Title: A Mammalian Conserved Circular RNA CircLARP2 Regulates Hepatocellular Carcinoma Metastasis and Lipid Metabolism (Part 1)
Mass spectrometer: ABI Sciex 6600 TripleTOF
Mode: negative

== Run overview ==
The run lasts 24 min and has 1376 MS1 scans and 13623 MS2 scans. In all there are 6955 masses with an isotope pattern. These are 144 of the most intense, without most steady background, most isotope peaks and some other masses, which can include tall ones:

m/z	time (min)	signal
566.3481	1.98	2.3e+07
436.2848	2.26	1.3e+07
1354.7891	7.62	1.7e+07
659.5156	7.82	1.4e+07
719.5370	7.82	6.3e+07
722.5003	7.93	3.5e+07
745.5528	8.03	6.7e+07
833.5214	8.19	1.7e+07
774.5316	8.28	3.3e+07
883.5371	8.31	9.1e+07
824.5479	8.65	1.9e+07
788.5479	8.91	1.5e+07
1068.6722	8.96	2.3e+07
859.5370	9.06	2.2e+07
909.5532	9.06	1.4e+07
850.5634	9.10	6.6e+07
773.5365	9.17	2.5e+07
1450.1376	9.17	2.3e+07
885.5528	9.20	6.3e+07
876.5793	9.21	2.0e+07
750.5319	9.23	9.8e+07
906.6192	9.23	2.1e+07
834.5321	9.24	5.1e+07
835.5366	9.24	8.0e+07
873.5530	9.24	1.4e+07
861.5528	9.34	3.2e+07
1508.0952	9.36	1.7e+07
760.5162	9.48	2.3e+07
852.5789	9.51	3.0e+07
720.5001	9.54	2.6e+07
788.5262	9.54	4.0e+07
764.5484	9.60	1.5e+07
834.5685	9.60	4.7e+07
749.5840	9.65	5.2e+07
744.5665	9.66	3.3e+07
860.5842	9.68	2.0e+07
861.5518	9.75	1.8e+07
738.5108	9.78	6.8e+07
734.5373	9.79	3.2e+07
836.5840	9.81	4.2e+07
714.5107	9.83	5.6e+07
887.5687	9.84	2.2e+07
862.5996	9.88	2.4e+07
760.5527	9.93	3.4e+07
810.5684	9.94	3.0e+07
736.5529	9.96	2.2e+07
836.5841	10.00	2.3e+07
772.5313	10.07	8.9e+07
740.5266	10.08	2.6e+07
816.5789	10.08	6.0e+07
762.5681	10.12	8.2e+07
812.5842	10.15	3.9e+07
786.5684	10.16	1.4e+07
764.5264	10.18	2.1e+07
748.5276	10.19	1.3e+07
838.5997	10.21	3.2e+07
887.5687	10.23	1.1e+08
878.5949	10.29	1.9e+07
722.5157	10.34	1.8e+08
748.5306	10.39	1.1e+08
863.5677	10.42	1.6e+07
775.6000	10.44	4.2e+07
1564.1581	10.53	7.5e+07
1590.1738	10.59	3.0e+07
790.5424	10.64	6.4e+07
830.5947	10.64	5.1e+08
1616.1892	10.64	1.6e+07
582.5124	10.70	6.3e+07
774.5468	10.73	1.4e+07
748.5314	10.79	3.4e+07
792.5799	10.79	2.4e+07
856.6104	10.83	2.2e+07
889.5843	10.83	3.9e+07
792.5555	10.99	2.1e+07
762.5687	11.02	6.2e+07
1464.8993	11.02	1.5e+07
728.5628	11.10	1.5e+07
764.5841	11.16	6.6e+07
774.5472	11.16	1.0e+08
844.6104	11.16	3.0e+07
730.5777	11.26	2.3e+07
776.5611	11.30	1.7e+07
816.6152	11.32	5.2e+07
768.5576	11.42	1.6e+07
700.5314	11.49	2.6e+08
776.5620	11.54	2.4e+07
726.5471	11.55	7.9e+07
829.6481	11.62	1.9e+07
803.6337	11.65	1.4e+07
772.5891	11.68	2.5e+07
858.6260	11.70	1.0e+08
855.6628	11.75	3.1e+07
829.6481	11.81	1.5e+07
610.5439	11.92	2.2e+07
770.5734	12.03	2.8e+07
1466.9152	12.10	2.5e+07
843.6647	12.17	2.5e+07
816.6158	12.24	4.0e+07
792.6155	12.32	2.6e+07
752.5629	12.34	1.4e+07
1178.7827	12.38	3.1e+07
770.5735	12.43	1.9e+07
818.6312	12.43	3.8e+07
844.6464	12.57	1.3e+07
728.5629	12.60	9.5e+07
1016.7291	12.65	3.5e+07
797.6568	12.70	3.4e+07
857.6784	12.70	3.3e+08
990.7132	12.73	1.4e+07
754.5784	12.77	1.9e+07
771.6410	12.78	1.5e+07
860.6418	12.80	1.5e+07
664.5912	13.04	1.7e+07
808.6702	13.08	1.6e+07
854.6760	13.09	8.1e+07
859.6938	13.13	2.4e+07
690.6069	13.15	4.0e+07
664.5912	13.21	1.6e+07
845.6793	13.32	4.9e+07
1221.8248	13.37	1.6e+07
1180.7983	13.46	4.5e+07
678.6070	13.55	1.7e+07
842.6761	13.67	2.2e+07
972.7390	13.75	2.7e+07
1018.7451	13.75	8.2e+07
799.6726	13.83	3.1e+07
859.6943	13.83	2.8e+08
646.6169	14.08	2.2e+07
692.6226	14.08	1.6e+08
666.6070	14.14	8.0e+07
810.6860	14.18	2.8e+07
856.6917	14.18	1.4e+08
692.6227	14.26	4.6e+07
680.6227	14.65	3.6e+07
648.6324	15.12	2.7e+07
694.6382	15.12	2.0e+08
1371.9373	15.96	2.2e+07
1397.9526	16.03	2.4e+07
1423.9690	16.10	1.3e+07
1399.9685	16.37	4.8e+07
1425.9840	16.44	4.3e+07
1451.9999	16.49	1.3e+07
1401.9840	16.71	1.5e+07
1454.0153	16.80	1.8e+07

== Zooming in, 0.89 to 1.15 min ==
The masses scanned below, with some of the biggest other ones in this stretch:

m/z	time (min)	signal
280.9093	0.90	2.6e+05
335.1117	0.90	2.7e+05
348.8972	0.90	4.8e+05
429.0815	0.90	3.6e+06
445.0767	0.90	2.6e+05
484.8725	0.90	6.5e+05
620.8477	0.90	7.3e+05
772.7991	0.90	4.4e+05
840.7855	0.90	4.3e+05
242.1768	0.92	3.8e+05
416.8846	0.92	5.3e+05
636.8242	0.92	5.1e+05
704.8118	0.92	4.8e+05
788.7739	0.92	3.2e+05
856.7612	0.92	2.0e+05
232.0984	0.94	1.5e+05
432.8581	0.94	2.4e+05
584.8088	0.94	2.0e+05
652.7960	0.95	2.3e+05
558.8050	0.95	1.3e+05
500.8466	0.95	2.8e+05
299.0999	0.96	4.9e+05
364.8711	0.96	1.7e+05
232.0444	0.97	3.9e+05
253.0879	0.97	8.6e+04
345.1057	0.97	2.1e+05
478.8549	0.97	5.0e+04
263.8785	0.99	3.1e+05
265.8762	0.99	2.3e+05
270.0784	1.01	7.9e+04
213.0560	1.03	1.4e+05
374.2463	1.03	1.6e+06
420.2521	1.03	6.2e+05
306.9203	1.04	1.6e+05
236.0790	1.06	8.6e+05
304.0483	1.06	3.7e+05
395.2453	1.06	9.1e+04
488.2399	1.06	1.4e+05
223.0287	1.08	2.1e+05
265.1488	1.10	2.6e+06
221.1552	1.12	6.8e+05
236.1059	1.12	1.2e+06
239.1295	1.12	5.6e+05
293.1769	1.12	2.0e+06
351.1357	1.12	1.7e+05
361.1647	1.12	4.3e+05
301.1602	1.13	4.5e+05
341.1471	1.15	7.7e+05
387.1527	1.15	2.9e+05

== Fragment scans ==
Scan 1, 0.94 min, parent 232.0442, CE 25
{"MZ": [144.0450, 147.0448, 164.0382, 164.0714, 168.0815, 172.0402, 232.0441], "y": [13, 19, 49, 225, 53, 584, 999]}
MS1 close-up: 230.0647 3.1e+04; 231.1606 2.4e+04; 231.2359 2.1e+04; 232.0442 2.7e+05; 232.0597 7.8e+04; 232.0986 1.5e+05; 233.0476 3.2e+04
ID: Likely inorganic or metal-containing ion. This scan alone may not settle the call. Confidence 0.78.

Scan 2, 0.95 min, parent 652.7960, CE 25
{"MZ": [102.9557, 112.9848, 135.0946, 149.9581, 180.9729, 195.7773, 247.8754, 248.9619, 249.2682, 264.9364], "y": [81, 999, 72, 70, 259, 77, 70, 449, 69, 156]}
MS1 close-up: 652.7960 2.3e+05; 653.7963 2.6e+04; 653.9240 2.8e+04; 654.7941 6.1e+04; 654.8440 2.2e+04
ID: Likely inorganic or metal-containing ion. Confidence 0.80.

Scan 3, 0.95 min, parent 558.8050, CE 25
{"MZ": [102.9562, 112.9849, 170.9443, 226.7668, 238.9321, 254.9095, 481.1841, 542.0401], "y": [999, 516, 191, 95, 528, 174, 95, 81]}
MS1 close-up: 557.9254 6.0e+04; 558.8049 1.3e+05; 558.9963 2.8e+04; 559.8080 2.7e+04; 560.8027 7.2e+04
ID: Likely inorganic or metal-containing ion. Confidence 0.80.

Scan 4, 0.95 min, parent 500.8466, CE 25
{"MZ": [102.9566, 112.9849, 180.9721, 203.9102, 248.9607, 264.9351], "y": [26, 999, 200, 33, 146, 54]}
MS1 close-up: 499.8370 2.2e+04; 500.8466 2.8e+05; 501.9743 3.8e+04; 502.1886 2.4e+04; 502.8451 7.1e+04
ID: Likely inorganic or metal-containing ion. Confidence 0.80.

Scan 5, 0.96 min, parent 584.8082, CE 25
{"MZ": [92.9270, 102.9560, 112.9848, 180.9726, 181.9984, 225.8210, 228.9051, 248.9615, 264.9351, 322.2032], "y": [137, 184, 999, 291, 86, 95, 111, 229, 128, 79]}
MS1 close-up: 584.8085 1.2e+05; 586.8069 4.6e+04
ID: Likely inorganic or metal-containing ion. Confidence 0.80.

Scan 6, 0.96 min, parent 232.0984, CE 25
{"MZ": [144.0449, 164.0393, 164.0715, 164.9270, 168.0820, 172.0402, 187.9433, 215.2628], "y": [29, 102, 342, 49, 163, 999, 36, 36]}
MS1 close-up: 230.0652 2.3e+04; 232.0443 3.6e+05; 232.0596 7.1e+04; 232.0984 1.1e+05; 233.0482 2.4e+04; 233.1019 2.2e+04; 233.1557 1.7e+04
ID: Best ion formula, uncertain: C13H14NO3-. Confidence 0.73. The spectrum may be mixed.
Possible structures for C13H15NO3 [M-H]- (probability):
18% 2-[[(E)-but-2-enoyl]amino]-3-phenylpropanoic acid, CC=CC(=O)NC(Cc1ccccc1)C(=O)O
82% other
Assigned peaks:
164.0715 C9H10NO2- loss of C4H4O
168.0820 C12H10N- loss of CH2O2 + H2O
172.0402 C10H6NO2- loss of C3H8O

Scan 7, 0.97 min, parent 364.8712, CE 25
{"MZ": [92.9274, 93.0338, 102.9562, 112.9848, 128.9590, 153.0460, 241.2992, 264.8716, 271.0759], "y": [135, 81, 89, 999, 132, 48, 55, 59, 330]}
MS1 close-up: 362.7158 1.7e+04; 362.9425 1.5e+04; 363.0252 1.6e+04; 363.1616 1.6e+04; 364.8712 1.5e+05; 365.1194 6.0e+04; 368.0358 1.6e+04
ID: Likely inorganic or metal-containing ion. Confidence 0.80.

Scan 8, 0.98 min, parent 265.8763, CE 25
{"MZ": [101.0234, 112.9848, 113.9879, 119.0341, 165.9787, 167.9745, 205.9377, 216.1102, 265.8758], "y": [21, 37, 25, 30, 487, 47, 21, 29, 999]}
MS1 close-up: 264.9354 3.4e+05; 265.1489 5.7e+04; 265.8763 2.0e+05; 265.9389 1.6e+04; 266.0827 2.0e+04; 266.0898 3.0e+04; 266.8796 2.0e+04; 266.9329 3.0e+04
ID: Likely inorganic or metal-containing ion. Confidence 0.80.

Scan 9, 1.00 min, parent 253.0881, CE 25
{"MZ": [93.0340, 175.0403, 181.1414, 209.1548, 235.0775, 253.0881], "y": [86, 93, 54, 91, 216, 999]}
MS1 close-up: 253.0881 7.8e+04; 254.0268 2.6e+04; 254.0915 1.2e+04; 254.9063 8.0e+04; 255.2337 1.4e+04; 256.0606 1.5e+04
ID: Ion C16H13O3-, likely [M-H]- of C16H14O3; structure open. Confidence 0.72.
Possible structures for C16H14O3 [M-H]- (probability):
14% Cc1ccccc1C(=O)CC(=O)c1ccccc1O
4% 3-[4-(dihydroxymethyl)phenyl]-1-phenylprop-2-en-1-one, O=C(C=Cc1ccc(C(O)O)cc1)c1ccccc1
82% other
Assigned peaks:
93.0340 C6H5O- loss of C10H8O2
175.0403 C10H7O3- loss of C6H6
235.0775 C16H11O2- loss of H2O
253.0881 C16H13O3- (precursor)

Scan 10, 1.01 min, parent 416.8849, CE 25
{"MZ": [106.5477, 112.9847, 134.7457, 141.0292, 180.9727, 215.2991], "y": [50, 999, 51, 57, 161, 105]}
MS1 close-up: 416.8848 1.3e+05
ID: Probably not a sample metabolite as such: salt cluster ion, C6H6O12Na3K2-. This scan alone may not settle the call. Confidence 0.87.

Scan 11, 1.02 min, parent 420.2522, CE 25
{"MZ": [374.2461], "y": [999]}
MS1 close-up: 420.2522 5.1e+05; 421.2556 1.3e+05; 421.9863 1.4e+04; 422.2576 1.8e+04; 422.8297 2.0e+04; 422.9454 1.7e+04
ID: Best ion formula, uncertain: C22H34N3O5-. This scan alone may not settle the call. Confidence 0.82.
Assigned peaks:
374.2461 C21H32N3O3- loss of CH2O2

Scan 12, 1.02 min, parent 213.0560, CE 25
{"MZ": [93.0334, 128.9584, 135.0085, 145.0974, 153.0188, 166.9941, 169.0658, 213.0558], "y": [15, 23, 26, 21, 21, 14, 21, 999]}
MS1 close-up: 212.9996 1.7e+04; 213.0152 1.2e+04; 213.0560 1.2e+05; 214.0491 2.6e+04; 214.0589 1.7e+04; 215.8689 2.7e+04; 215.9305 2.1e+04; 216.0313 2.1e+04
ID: Best ion formula, uncertain: C13H9O3-.

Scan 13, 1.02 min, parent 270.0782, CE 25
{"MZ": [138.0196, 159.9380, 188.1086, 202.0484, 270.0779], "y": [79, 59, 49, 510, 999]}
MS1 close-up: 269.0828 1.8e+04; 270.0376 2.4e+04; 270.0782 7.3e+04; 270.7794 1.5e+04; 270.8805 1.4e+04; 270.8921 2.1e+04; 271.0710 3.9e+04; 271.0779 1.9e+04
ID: Ion C15H12NO4-, likely [M-H]- of C15H13NO4; structure open.

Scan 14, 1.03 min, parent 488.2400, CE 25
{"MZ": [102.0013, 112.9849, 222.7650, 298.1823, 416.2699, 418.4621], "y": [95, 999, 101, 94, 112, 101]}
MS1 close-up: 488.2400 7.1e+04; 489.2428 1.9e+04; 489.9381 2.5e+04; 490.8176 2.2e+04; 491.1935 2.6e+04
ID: Elutes with scan 11, and together they fit one molecule, C21H33N3O3, as [M+HCOO]- there and [M+HCOO+HCOONa]- here. That would make the ion C23H35N3NaO7-.

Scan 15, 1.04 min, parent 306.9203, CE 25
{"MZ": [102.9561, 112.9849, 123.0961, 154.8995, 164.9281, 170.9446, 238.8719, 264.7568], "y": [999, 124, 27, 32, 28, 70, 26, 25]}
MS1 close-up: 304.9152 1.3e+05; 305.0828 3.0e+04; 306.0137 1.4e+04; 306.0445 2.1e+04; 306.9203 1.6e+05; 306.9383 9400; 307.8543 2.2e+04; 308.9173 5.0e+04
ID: Likely inorganic or metal-containing ion. Confidence 0.80.

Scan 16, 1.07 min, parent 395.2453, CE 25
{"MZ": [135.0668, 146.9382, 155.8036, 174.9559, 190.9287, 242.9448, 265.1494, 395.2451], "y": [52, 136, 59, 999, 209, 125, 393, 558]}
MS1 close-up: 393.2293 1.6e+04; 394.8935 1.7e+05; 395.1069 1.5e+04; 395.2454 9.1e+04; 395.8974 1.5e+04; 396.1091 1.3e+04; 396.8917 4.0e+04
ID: Best ion formula, uncertain: C22H35O6-. Much of the strong signal is not assigned to this ion. The spectrum may be mixed.

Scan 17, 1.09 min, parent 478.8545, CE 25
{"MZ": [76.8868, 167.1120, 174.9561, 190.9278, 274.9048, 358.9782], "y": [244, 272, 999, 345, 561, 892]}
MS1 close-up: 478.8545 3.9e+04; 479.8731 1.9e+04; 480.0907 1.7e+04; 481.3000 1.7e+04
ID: Likely inorganic or metal-containing ion. Confidence 0.65.

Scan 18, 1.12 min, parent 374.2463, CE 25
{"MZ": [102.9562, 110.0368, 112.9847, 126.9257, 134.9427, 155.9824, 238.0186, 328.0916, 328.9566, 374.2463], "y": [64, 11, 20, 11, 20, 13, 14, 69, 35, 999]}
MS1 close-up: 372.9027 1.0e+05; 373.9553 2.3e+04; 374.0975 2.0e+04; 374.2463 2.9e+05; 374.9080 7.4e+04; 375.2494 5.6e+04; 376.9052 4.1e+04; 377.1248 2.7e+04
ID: Appears at about the same time as scan 11, and the two masses fit one molecule, C21H33N3O3, as [M+HCOO]- there and [M-H]- here. That would make the ion C21H32N3O3-.

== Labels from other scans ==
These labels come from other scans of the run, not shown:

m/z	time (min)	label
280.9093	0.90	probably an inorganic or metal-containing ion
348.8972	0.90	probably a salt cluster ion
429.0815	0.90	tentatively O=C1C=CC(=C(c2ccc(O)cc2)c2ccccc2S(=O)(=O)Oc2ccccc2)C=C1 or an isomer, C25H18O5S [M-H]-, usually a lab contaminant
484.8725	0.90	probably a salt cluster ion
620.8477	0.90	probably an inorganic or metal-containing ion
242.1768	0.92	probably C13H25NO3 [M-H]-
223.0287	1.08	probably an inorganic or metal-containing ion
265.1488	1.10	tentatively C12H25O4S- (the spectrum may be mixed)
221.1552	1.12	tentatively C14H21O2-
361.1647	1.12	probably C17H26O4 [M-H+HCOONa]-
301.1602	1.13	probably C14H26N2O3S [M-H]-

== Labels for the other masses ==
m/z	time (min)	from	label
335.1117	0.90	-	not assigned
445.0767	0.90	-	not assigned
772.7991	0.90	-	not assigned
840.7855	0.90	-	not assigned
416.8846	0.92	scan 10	probably a salt cluster ion
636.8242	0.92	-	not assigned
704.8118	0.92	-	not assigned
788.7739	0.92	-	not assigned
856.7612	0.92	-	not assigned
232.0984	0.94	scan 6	tentatively C13H14NO3- (the spectrum may be mixed)
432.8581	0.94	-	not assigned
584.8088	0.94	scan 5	probably an inorganic or metal-containing ion
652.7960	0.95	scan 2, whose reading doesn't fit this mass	not assigned
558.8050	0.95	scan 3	probably an inorganic or metal-containing ion
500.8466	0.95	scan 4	probably an inorganic or metal-containing ion
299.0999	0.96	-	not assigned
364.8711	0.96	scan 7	probably an inorganic or metal-containing ion
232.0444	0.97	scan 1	probably an inorganic or metal-containing ion
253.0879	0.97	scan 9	probably C16H14O3 [M-H]-
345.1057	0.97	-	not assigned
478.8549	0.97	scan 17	probably an inorganic or metal-containing ion
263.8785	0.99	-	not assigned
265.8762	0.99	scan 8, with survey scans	probably an isotope peak of 263.8785
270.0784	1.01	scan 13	probably C15H13NO4 [M-H]-
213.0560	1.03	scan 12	tentatively C13H9O3-
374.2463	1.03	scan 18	tentatively C21H32N3O3-, which with 420.2521 fits [M-H]- of C21H33N3O3
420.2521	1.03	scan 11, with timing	probably [M+HCOO]- of the molecule that gives 374.2463 (tentatively C21H33N3O3)
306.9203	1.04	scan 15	probably an inorganic or metal-containing ion
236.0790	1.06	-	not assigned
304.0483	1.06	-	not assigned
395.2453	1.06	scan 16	tentatively C22H35O6- (the spectrum may be mixed)
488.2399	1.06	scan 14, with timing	tentatively C23H35N3NaO7-, though it may just be [M+CF3COO]- of the molecule that gives 374.2463 (tentatively C21H33N3O3)
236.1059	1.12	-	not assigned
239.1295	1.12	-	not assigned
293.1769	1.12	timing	probably [M-H]- of the molecule that gives 361.1647 (C17H26O4)
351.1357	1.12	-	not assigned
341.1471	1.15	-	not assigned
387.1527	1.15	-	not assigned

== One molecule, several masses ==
- At 1.03 min, 2 masses probably come from one molecule, C21H33N3O3: 374.2463 [M-H]- and 420.2521 [M+HCOO]-.
- At 1.12 min, 2 masses probably come from one molecule, C17H26O4: 361.1647 [M-H+HCOONa]- and 293.1769 [M-H]-.